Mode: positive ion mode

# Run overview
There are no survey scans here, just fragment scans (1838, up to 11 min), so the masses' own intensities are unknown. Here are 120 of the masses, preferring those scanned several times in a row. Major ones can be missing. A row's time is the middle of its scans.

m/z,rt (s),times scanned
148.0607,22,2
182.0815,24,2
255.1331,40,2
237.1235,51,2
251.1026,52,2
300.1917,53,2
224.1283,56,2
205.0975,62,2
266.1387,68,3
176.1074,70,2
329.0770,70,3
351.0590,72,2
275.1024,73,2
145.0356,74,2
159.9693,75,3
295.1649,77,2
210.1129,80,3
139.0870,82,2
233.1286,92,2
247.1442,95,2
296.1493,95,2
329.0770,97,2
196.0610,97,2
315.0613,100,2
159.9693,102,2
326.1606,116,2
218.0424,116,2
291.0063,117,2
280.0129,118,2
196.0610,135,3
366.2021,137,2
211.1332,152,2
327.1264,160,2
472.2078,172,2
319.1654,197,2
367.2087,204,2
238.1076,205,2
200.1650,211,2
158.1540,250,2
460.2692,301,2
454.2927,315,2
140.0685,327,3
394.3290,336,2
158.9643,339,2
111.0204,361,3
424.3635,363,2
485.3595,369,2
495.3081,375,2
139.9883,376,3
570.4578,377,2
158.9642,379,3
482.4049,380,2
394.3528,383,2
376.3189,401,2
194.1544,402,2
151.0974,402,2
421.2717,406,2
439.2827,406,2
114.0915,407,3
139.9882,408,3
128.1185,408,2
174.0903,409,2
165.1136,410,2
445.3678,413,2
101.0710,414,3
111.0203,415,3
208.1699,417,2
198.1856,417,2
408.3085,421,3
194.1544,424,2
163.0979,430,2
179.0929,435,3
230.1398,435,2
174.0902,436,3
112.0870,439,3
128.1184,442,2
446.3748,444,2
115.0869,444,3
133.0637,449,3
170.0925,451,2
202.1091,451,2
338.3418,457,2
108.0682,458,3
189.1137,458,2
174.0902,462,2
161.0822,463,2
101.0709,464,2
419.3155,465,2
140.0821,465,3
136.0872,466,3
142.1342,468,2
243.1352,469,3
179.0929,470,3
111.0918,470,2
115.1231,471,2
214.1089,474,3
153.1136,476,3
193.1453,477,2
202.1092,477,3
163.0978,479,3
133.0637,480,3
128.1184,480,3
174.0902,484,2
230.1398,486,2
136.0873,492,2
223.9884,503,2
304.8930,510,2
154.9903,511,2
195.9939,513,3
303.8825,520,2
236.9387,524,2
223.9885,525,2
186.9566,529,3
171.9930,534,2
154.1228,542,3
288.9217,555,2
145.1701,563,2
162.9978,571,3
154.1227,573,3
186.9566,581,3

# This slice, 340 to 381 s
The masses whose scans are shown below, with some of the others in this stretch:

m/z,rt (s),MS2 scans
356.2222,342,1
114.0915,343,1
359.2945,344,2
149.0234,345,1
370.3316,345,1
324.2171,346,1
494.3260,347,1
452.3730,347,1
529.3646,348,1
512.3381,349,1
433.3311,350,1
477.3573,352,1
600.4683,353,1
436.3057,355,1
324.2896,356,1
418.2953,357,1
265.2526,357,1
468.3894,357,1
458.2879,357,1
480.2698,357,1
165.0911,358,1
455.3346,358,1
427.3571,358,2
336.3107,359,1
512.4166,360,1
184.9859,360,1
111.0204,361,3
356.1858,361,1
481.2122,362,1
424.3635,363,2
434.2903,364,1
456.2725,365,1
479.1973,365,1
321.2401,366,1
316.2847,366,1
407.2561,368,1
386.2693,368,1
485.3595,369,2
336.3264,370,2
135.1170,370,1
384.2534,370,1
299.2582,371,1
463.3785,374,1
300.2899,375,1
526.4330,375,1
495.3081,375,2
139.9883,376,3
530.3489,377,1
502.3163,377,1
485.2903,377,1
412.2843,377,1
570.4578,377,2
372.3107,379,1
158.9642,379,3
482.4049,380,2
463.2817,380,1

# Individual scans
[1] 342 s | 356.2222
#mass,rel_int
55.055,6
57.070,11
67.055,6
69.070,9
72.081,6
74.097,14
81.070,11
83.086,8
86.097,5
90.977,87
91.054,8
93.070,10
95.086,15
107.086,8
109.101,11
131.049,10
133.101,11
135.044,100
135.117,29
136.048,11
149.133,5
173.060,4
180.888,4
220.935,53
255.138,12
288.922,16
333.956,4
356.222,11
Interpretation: Ion formula C22H30NO3+; adduct and structure open. (p = 1.00). Class: Benzodioxoles.
Peaks: 55.055 C4H7+; 57.070 C4H9+; 67.055 C5H7+; 69.070 C5H9+; 72.081 C4H10N+; 74.097 C4H12N+; 81.070 C6H9+; 83.086 C6H11+; 86.097 C5H12N+; 91.054 C7H7+; 93.070 C7H9+; 95.086 C7H11+; 107.086 C8H11+; 109.101 C8H13+; 131.049 C9H7O+; 133.101 C10H13+; 135.044 C8H7O2+; 135.117 C10H15+; 149.133 C11H17+; 173.060 C11H9O2+ (loss of C11H21NO); 255.138 C17H19O2+ (loss of C5H11NO); 356.222 precursor

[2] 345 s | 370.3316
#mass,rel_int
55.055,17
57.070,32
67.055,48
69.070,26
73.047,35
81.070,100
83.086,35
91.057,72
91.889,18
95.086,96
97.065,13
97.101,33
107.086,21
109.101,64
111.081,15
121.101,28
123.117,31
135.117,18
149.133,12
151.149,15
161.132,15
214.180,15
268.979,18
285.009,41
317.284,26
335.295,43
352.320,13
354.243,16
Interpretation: Ion formula C22H44NO3+; adduct and structure open. (p = 0.98).
Peaks: 55.055 C4H7+; 57.070 C4H9+; 67.055 C5H7+; 69.070 C5H9+; 81.070 C6H9+; 83.086 C6H11+; 95.086 C7H11+; 97.065 C6H9O+; 97.101 C7H13+; 107.086 C8H11+; 109.101 C8H13+; 111.081 C7H11O+; 121.101 C9H13+; 123.117 C9H15+; 135.117 C10H15+; 149.133 C11H17+; 151.149 C11H19+; 161.132 C12H17+; 214.180 C12H24NO2+ (loss of C10H20O); 317.284 C22H37O+ (loss of 2 H2O + NH3); 335.295 C22H39O2+ (loss of H2O + NH3)

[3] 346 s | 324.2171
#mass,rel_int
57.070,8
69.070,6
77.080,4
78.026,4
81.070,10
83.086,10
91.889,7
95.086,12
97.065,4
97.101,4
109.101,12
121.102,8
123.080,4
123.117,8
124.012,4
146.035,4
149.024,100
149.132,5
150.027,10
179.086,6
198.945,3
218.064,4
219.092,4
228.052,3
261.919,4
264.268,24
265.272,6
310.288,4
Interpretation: Best ion formula, uncertain: C18H30NO4+. (p = 0.83).
Peaks: 57.070 C4H9+; 69.070 C5H9+; 81.070 C6H9+; 83.086 C6H11+; 95.086 C7H11+; 97.065 C6H9O+; 97.101 C7H13+; 109.101 C8H13+; 121.102 C9H13+; 123.117 C9H15+; 149.024 C8H5O3+; 149.132 C11H17+ (loss of C7H13NO4)

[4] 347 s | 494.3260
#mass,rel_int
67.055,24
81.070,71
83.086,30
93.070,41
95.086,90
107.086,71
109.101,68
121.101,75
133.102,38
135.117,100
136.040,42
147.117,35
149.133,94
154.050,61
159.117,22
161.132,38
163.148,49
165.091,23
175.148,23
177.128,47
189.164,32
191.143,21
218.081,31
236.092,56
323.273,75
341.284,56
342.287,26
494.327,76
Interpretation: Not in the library, but it fragments like a known compound (CC(CCC(=O)O)C1CCC2C3CCC4CC(Nc5cc(C(=O)O)ccc5O)CCC4(C)C3CCC12C) offset by -18.0106 = -H2O. Ion formula C31H44NO4+. Treat the relationship as a lead only.
Peaks: 81.070 C6H9+; 83.086 C6H11+; 93.070 C7H9+; 95.086 C7H11+; 107.086 C8H11+; 109.101 C8H13+; 121.101 C9H13+; 133.102 C10H13+; 135.117 C10H15+; 136.040 C7H6NO2+; 147.117 C11H15+; 149.133 C11H17+; 154.050 C7H8NO3+; 159.117 C12H15+; 161.132 C12H17+; 163.148 C12H19+; 175.148 C13H19+; 177.128 C12H17O+; 189.164 C14H21+; 191.143 C13H19O+; 323.273 C24H35+ (loss of C7H9NO4); 341.284 C24H37O+ (loss of C7H7NO3); 494.327 precursor

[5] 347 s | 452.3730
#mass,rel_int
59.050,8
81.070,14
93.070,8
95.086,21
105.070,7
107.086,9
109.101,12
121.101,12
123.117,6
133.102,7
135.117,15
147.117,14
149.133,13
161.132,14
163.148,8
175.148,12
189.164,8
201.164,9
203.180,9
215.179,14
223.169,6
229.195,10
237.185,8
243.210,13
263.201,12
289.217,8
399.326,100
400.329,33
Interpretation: C27H50NO4+; most likely C27H46O4 as [M+NH4]+. No structure assigned. (p = 0.93). Class: Steroids and steroid derivatives.
Structure candidates for C27H46O4 [M+NH4]+, most likely first: 3beta,7beta-Dihydroxy-5beta-cholestan-26-oic acid, CC(CCCC(C)C1CCC2C3C(O)CC4CC(O)CCC4(C)C3CCC12C)C(=O)O 0.29; 3beta,12alpha-Dihydroxy-5beta-cholestan-26-oic acid, CC(CCCC(C)C1CCC2C3CCC4CC(O)CCC4(C)C3CC(O)C12C)C(=O)O 0.10; other 0.61
Peaks: 59.050 C3H7O+; 81.070 C6H9+; 93.070 C7H9+; 95.086 C7H11+; 105.070 C8H9+; 107.086 C8H11+; 109.101 C8H13+; 121.101 C9H13+; 123.117 C9H15+; 133.102 C10H13+; 135.117 C10H15+; 147.117 C11H15+; 149.133 C11H17+; 161.132 C12H17+; 163.148 C12H19+; 175.148 C13H19+; 189.164 C14H21+; 201.164 C15H21+; 203.180 C15H23+; 215.179 C16H23+; 223.169 C14H23O2+; 229.195 C17H25+; 237.185 C15H25O2+; 243.210 C18H27+; 263.201 C17H27O2+ (loss of C10H23NO2); 399.326 C27H43O2+ (loss of 2 H2O + NH3)

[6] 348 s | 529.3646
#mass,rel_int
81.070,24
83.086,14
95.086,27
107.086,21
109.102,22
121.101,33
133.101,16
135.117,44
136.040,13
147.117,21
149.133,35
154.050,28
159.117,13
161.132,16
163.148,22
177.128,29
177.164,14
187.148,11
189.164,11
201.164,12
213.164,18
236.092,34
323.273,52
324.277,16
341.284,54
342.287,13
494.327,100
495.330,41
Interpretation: C31H49N2O5+; most likely C31H45NO5 as [M+NH4]+. No structure assigned. (p = 0.92). Class: Steroids and steroid derivatives.
Structure candidates for C31H45NO5 [M+NH4]+, most likely first: CC(CCC(=O)Nc1ccc(O)c(C(=O)O)c1)C1CCC2C3CCC4CC(O)CCC4(C)C3CCC12C (in silico) 0.15; CC(CCC(=O)Nc1ccc(O)c(C(=O)O)c1)C1CCC2C3C(O)CC4CCCCC4(C)C3CCC12C 0.06; other 0.79
Peaks: 81.070 C6H9+; 83.086 C6H11+; 95.086 C7H11+; 107.086 C8H11+; 109.102 C8H13+; 121.101 C9H13+; 133.101 C10H13+; 135.117 C10H15+; 136.040 C7H6NO2+; 147.117 C11H15+; 149.133 C11H17+; 154.050 C7H8NO3+; 159.117 C12H15+; 161.132 C12H17+; 163.148 C12H19+; 177.128 C12H17O+; 177.164 C13H21+; 187.148 C14H19+; 189.164 C14H21+; 201.164 C15H21+; 213.164 C16H21+; 236.092 C12H14NO4+; 323.273 C24H35+; 341.284 C24H37O+ (loss of C7H12N2O4); 494.327 C31H44NO4+ (loss of H2O + NH3)

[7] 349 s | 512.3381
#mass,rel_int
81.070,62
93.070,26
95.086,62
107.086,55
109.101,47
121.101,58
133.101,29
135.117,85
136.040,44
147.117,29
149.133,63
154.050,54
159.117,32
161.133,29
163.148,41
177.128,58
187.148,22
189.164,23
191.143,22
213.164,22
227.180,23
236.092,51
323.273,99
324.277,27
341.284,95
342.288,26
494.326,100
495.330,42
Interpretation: Comes out with scan 6, and together they fit one molecule, C31H45NO5, as [M+NH4]+ there and [M+H]+ here. So this ion is probably C31H46NO5+.
Peaks: 81.070 C6H9+; 93.070 C7H9+; 95.086 C7H11+; 107.086 C8H11+; 109.101 C8H13+; 121.101 C9H13+; 133.101 C10H13+; 135.117 C10H15+; 136.040 C7H6NO2+; 147.117 C11H15+; 149.133 C11H17+; 154.050 C7H8NO3+; 159.117 C12H15+; 161.133 C12H17+; 163.148 C12H19+; 177.128 C12H17O+; 187.148 C14H19+; 189.164 C14H21+; 191.143 C13H19O+; 213.164 C16H21+; 227.180 C17H23+; 236.092 C12H14NO4+; 323.273 C24H35+ (loss of C7H11NO5); 341.284 C24H37O+ (loss of C7H9NO4); 494.326 C31H44NO4+ (loss of H2O)

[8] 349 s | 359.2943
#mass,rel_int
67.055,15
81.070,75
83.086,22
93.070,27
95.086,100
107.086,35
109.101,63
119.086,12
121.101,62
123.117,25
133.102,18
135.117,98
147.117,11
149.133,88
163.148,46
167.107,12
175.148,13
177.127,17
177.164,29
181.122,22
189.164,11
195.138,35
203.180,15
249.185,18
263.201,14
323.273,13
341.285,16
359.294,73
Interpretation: Level 2: Lithocholic acid | C24H40O3 | [M+H-H2O]+ | CC(CCC(=O)O)C1CCC2C3CCC4CC(O)CCC4(C)C3CCC12C. Compound class: Steroids and steroid derivatives.
Peaks: 67.055 C5H7+; 81.070 C6H9+; 83.086 C6H11+; 93.070 C7H9+; 95.086 C7H11+; 107.086 C8H11+; 109.101 C8H13+; 119.086 C9H11+; 121.101 C9H13+; 123.117 C9H15+; 133.102 C10H13+; 135.117 C10H15+; 147.117 C11H15+; 149.133 C11H17+; 163.148 C12H19+ (loss of C12H20O2); 167.107 C10H15O2+ (loss of C14H24); 175.148 C13H19+ (loss of C11H20O2); 177.127 C12H17O+ (loss of C12H22O); 177.164 C13H21+ (loss of C11H18O2); 181.122 C11H17O2+ (loss of C13H22); 189.164 C14H21+ (loss of C10H18O2); 195.138 C12H19O2+ (loss of C12H20); 203.180 C15H23+ (loss of C9H16O2); 249.185 C16H25O2+ (loss of C8H14); 263.201 C17H27O2+ (loss of C7H12); 323.273 C24H35+ (loss of 2 H2O); 341.285 C24H37O+ (loss of H2O); 359.294 precursor

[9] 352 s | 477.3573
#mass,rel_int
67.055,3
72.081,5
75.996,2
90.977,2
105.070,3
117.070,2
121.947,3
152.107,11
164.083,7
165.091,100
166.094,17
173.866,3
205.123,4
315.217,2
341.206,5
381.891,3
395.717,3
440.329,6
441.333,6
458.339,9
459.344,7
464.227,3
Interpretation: C29H49O5+; most likely C29H48O5 as [M+H]+. No structure assigned. (p = 0.92). Class: Prenol lipids.
Structure candidates for C29H48O5 [M+H]+, most likely first: Cc1c(C)c2c(c(C)c1O)CCC(C)(CCCC(C)CCCC(C)(O)CCCC(C)C(=O)O)O2 (in silico) 0.15; CC1=C(C)C(=O)C(CCC(C)(O)CCCC(C)CCCC(C)CCCC(C)C(=O)O)=C(C)C1=O 0.07; other 0.78
Peaks: 165.091 C10H13O2+; 205.123 C13H17O2+

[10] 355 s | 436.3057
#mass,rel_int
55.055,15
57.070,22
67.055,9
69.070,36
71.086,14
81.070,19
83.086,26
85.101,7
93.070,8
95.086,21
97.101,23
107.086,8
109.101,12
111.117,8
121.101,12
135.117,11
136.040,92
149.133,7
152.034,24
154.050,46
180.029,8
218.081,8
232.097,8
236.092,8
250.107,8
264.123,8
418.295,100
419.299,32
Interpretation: Ion formula C25H42NO5+; adduct and structure open. (p = 1.00). Class: Benzene and substituted derivatives.
Peaks: 55.055 C4H7+; 57.070 C4H9+; 67.055 C5H7+; 69.070 C5H9+; 71.086 C5H11+; 81.070 C6H9+; 83.086 C6H11+; 85.101 C6H13+; 93.070 C7H9+; 95.086 C7H11+; 97.101 C7H13+; 107.086 C8H11+; 109.101 C8H13+; 111.117 C8H15+; 121.101 C9H13+; 135.117 C10H15+; 136.040 C7H6NO2+; 149.133 C11H17+; 152.034 C7H6NO3+; 154.050 C7H8NO3+; 180.029 C8H6NO4+; 218.081 C12H12NO3+; 232.097 C13H14NO3+; 236.092 C12H14NO4+; 250.107 C13H16NO4+ (loss of C12H26O); 264.123 C14H18NO4+ (loss of C11H24O); 418.295 C25H40NO4+ (loss of H2O)

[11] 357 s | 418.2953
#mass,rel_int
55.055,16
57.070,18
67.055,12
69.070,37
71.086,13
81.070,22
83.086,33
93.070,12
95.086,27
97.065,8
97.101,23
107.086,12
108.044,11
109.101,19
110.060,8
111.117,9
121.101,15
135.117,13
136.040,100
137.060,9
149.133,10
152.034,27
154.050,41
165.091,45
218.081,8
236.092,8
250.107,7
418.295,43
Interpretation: Ion formula C25H40NO4+; adduct and structure open. (p = 1.00). Class: Benzene and substituted derivatives.
Peaks: 55.055 C4H7+; 57.070 C4H9+; 67.055 C5H7+; 69.070 C5H9+; 71.086 C5H11+; 81.070 C6H9+; 83.086 C6H11+; 93.070 C7H9+; 95.086 C7H11+; 97.065 C6H9O+; 97.101 C7H13+; 107.086 C8H11+; 108.044 C6H6NO+; 109.101 C8H13+; 110.060 C6H8NO+; 111.117 C8H15+; 121.101 C9H13+; 135.117 C10H15+; 136.040 C7H6NO2+; 137.060 C8H9O2+; 149.133 C11H17+; 152.034 C7H6NO3+; 154.050 C7H8NO3+; 165.091 C10H13O2+; 218.081 C12H12NO3+; 236.092 C12H14NO4+ (loss of C13H26); 250.107 C13H16NO4+ (loss of C12H24); 418.295 precursor

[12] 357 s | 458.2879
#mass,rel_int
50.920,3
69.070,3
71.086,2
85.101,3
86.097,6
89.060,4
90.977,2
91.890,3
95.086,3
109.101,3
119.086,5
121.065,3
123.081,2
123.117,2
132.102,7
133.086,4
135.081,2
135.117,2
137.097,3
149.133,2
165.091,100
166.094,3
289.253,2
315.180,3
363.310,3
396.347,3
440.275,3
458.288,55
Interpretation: Best ion formula, uncertain: C25H41NNaO5+. Another ion of the same compound would help confirm this. (p = 0.53).
Peaks: 86.097 C5H12N+; 119.086 C9H11+; 132.102 C6H14NO2+; 165.091 C10H13O2+; 458.288 precursor

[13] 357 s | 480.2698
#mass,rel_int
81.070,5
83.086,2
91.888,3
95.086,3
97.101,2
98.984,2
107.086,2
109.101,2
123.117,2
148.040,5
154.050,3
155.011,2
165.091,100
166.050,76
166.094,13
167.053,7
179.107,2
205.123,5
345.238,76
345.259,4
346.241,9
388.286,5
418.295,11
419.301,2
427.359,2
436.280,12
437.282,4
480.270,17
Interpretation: Mass differences fit CO2 to 436.280. Low-mass fragments fit 81.070 C6H9+. Formula: undetermined. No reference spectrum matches.

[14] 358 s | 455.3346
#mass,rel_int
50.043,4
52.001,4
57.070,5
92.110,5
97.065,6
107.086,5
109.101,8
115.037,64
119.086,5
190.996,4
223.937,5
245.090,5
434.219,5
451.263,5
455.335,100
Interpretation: Best ion formula, uncertain: C24H48NaO6+. (p = 0.74).
Peaks: 57.070 C4H9+; 97.065 C6H9O+; 107.086 C8H11+; 109.101 C8H13+; 115.037 C3H8NaO3+; 119.086 C9H11+; 455.335 precursor

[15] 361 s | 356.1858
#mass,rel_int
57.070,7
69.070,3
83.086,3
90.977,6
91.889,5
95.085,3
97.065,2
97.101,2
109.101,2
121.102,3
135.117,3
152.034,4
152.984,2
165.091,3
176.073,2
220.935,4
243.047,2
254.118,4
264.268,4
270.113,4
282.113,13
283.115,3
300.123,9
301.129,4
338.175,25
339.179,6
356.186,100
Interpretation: Ion formula C21H26NO4+; adduct and structure open. (p = 0.99).
Peaks: 57.070 C4H9+; 69.070 C5H9+; 83.086 C6H11+; 95.085 C7H11+; 97.065 C6H9O+; 97.101 C7H13+; 109.101 C8H13+; 121.102 C9H13+; 135.117 C10H15+; 152.034 C7H6NO3+; 165.091 C10H13O2+ (loss of C11H13NO2); 254.118 C16H16NO2+ (loss of C5H10O2); 270.113 C16H16NO3+ (loss of C5H10O); 282.113 C17H16NO3+ (loss of C4H10O); 300.123 C17H18NO4+ (loss of C4H8); 338.175 C21H24NO3+ (loss of H2O); 356.186 precursor

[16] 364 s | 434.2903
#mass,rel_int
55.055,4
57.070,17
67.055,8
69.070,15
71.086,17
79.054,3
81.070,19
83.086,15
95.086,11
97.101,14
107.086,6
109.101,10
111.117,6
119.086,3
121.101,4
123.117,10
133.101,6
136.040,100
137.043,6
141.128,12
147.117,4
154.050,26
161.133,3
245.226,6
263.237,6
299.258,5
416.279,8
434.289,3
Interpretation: Ion formula C25H40NO5+; adduct and structure open. (p = 1.00). Class: Benzene and substituted derivatives.
Peaks: 55.055 C4H7+; 57.070 C4H9+; 67.055 C5H7+; 69.070 C5H9+; 71.086 C5H11+; 81.070 C6H9+; 83.086 C6H11+; 95.086 C7H11+; 97.101 C7H13+; 107.086 C8H11+; 109.101 C8H13+; 111.117 C8H15+; 123.117 C9H15+; 133.101 C10H13+; 136.040 C7H6NO2+; 141.128 C9H17O+; 147.117 C11H15+; 154.050 C7H8NO3+; 245.226 C18H29+ (loss of C7H11NO5); 263.237 C18H31O+ (loss of C7H9NO4); 299.258 C18H35O3+ (loss of C7H5NO2); 416.279 C25H38NO4+ (loss of H2O); 434.289 precursor

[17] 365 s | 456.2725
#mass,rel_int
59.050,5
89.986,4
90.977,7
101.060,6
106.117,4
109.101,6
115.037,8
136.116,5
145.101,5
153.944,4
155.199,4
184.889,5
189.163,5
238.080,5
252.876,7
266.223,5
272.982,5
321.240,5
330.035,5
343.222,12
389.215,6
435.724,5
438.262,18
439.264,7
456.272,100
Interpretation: Ion formula C25H39NNaO5+; adduct and structure open. Another ion of the same compound would help confirm this.

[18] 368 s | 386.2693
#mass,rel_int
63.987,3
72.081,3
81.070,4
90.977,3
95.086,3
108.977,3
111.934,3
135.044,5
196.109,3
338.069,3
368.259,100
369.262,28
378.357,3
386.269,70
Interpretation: Ion formula C24H36NO3+; adduct and structure open. (p = 0.92).
Peaks: 135.044 C8H7O2+; 368.259 C24H34NO2+ (loss of H2O); 386.269 precursor

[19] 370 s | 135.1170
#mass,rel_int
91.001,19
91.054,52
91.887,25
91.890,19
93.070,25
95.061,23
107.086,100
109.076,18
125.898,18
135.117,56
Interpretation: Ion formula C10H15+; adduct and structure open. Possibly formed in the source. (p = 1.00).
Peaks: 91.054 C7H7+ (loss of C3H8); 93.070 C7H9+ (loss of C3H6); 107.086 C8H11+ (loss of C2H4); 135.117 precursor

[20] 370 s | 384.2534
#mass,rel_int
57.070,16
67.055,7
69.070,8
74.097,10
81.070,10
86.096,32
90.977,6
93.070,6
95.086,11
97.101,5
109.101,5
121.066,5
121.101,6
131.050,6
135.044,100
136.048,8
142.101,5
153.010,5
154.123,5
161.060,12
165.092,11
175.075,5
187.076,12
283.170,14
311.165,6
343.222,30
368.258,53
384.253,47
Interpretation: guineensine, CC(C)CNC(=O)C=CC=CCCCCCCC=Cc1ccc2c(c1)OCO2 or a close isomer (C24H33NO3, [M+H]+). (p = 0.94). Class: Benzodioxoles.
Structure candidates for C24H33NO3 [M+H]+, most likely first: guineensine, CC(C)CNC(=O)C=CC=CCCCCCCC=Cc1ccc2c(c1)OCO2 0.45; CCC(C)NC(=O)C=CC=CCCCCCCC=Cc1ccc2c(c1)OCO2 0.08; other 0.47
Peaks: 57.070 C4H9+; 67.055 C5H7+; 69.070 C5H9+; 74.097 C4H12N+; 81.070 C6H9+; 86.096 C5H12N+; 93.070 C7H9+; 95.086 C7H11+; 97.101 C7H13+; 109.101 C8H13+; 121.066 C8H9O+; 121.101 C9H13+; 131.050 C9H7O+; 135.044 C8H7O2+; 154.123 C9H16NO+; 161.060 C10H9O2+; 165.092 C10H13O2+; 175.075 C11H11O2+; 187.076 C12H11O2+ (loss of C12H23NO); 283.170 C19H23O2+ (loss of C5H11NO); 311.165 C20H23O3+ (loss of C4H11N); 384.253 precursor

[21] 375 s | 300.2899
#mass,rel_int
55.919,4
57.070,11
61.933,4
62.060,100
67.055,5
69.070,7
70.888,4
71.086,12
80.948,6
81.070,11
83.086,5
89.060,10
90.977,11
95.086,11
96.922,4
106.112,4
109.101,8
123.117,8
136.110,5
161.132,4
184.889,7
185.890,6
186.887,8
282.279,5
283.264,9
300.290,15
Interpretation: NAE 16:0, C18H37NO2, [M+H]+; N-acylethanolamine by its class-specific fragments. The spectrum gives chain length, not branching or attachment site.
Peaks: 57.070 C4H9+; 62.060 C2H8NO+; 67.055 C5H7+; 69.070 C5H9+; 71.086 C5H11+; 81.070 C6H9+; 83.086 C6H11+; 95.086 C7H11+; 109.101 C8H13+; 123.117 C9H15+; 161.132 C12H17+; 282.279 C18H36NO+ (loss of H2O); 283.264 C18H35O2+ (loss of NH3); 300.290 precursor

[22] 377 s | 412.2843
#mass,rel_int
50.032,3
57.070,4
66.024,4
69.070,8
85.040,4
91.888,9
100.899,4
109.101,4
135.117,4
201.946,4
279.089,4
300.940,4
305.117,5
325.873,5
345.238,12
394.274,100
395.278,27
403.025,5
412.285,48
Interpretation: C26H38NO3+; most likely C26H37NO3 as [M+H]+. No structure assigned. (p = 0.75).
Structure candidates for C26H37NO3 [M+H]+, most likely first: Dysolenticin J, CC1(C)C(O)CCC2(C)C3CCC4(C)C(C5=CC(=O)NC5=O)CCC4(C)C3=CCC12 0.39; C=C1CCCC2(C)CC3OC(=O)C(CN(CC)CC(C)(O)c4ccccc4)C3CC12 0.14; other 0.47
Peaks: 69.070 C5H9+; 109.101 C8H13+; 135.117 C10H15+; 394.274 C26H36NO2+ (loss of H2O); 412.285 precursor

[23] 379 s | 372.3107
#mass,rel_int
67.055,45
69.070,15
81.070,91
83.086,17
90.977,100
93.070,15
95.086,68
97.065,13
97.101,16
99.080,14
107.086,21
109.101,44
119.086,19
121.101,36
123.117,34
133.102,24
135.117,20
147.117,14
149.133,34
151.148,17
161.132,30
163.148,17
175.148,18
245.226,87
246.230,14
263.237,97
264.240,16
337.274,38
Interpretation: Tentatively the lipid MG 18:2 (C21H38O4, [M+NH4]+). (p = 0.51).
Peaks: 67.055 C5H7+; 69.070 C5H9+; 81.070 C6H9+; 83.086 C6H11+; 93.070 C7H9+; 95.086 C7H11+; 97.065 C6H9O+; 97.101 C7H13+; 99.080 C6H11O+; 107.086 C8H11+; 109.101 C8H13+; 119.086 C9H11+; 121.101 C9H13+; 123.117 C9H15+; 133.102 C10H13+; 135.117 C10H15+; 147.117 C11H15+; 149.133 C11H17+; 151.148 C11H19+; 161.132 C12H17+; 163.148 C12H19+; 175.148 C13H19+; 245.226 C18H29+; 263.237 C18H31O+; 337.274 C21H37O3+ (loss of H2O + NH3)

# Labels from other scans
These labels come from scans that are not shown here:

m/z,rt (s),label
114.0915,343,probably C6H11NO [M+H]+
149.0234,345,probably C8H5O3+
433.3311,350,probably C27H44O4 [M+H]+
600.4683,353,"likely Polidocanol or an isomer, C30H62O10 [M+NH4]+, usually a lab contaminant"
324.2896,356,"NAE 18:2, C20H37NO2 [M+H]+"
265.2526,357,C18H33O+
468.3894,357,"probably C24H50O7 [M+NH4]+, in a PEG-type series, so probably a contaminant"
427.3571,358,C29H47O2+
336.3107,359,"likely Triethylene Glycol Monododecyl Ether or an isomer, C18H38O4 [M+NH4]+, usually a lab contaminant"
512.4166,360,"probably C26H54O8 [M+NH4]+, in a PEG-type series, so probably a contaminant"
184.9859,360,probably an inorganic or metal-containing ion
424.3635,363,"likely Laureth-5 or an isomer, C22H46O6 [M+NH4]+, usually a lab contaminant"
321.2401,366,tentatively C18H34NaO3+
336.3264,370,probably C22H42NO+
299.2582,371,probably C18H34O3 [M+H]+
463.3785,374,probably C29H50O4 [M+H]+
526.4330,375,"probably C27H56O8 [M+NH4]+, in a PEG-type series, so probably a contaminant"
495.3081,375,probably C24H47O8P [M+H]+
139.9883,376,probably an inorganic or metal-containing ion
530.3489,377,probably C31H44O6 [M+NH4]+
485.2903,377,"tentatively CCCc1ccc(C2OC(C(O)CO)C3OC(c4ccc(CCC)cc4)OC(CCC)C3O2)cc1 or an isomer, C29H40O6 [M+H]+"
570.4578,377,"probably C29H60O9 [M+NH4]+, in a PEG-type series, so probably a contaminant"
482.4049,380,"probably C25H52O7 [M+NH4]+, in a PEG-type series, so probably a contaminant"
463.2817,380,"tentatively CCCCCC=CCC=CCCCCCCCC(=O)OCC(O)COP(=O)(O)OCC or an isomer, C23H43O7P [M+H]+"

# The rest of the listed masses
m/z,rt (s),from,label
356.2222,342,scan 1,C22H30NO3+
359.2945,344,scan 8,"putatively Lithocholic acid, C24H40O3 [M+H-H2O]+"
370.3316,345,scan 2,C22H44NO3+
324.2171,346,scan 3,tentatively C18H30NO4+
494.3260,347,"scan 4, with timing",probably [M+H-H2O]+ of the molecule that gives 529.3646 (C31H45NO5)
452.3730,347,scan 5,probably C27H46O4 [M+NH4]+
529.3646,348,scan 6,probably C31H45NO5 [M+NH4]+
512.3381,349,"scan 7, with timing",probably [M+H]+ of the molecule that gives 529.3646 (C31H45NO5)
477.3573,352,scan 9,probably C29H48O5 [M+H]+
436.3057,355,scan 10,C25H42NO5+
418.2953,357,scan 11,C25H40NO4+
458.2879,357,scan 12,tentatively C25H41NNaO5+
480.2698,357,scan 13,no label
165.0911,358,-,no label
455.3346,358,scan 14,tentatively C24H48NaO6+
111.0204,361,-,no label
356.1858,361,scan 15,C21H26NO4+
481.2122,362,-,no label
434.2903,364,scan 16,C25H40NO5+
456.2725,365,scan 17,probably C25H39NNaO5+
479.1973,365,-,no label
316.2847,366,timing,probably [M+NH4]+ of the molecule that gives 299.2582 (C18H34O3)
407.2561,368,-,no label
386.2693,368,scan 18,C24H36NO3+
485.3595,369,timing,probably [M+Na]+ of the molecule that gives 463.3785 (C29H50O4)
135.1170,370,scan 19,C10H15+
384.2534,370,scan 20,"guineensine or an isomer, C24H33NO3 [M+H]+"
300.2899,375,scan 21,"NAE 16:0, C18H37NO2 [M+H]+"
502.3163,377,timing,probably [M+NH4]+ of the molecule that gives 485.2903 (C29H40O6)
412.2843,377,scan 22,probably C26H37NO3 [M+H]+
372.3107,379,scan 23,"tentatively MG 18:2, C21H38O4 [M+NH4]+"
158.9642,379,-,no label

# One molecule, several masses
- At 348 s, 3 masses probably come from one molecule, C31H45NO5: 529.3646 [M+NH4]+, 512.3381 [M+H]+ and 494.3260 [M+H-H2O]+.
- At 371 s, 2 masses probably come from one molecule, C18H34O3: 299.2582 [M+H]+ and 316.2847 [M+NH4]+.
- At 374 s, 2 masses probably come from one molecule, C29H50O4: 463.3785 [M+H]+ and 485.3595 [M+Na]+.
- At 377 s, 2 masses probably come from one molecule, tentatively CCCc1ccc(C2OC(C(O)CO)C3OC(c4ccc(CCC)cc4)OC(CCC)C3O2)cc1 or an isomer (C29H40O6): 485.2903 [M+H]+ and 502.3163 [M+NH4]+.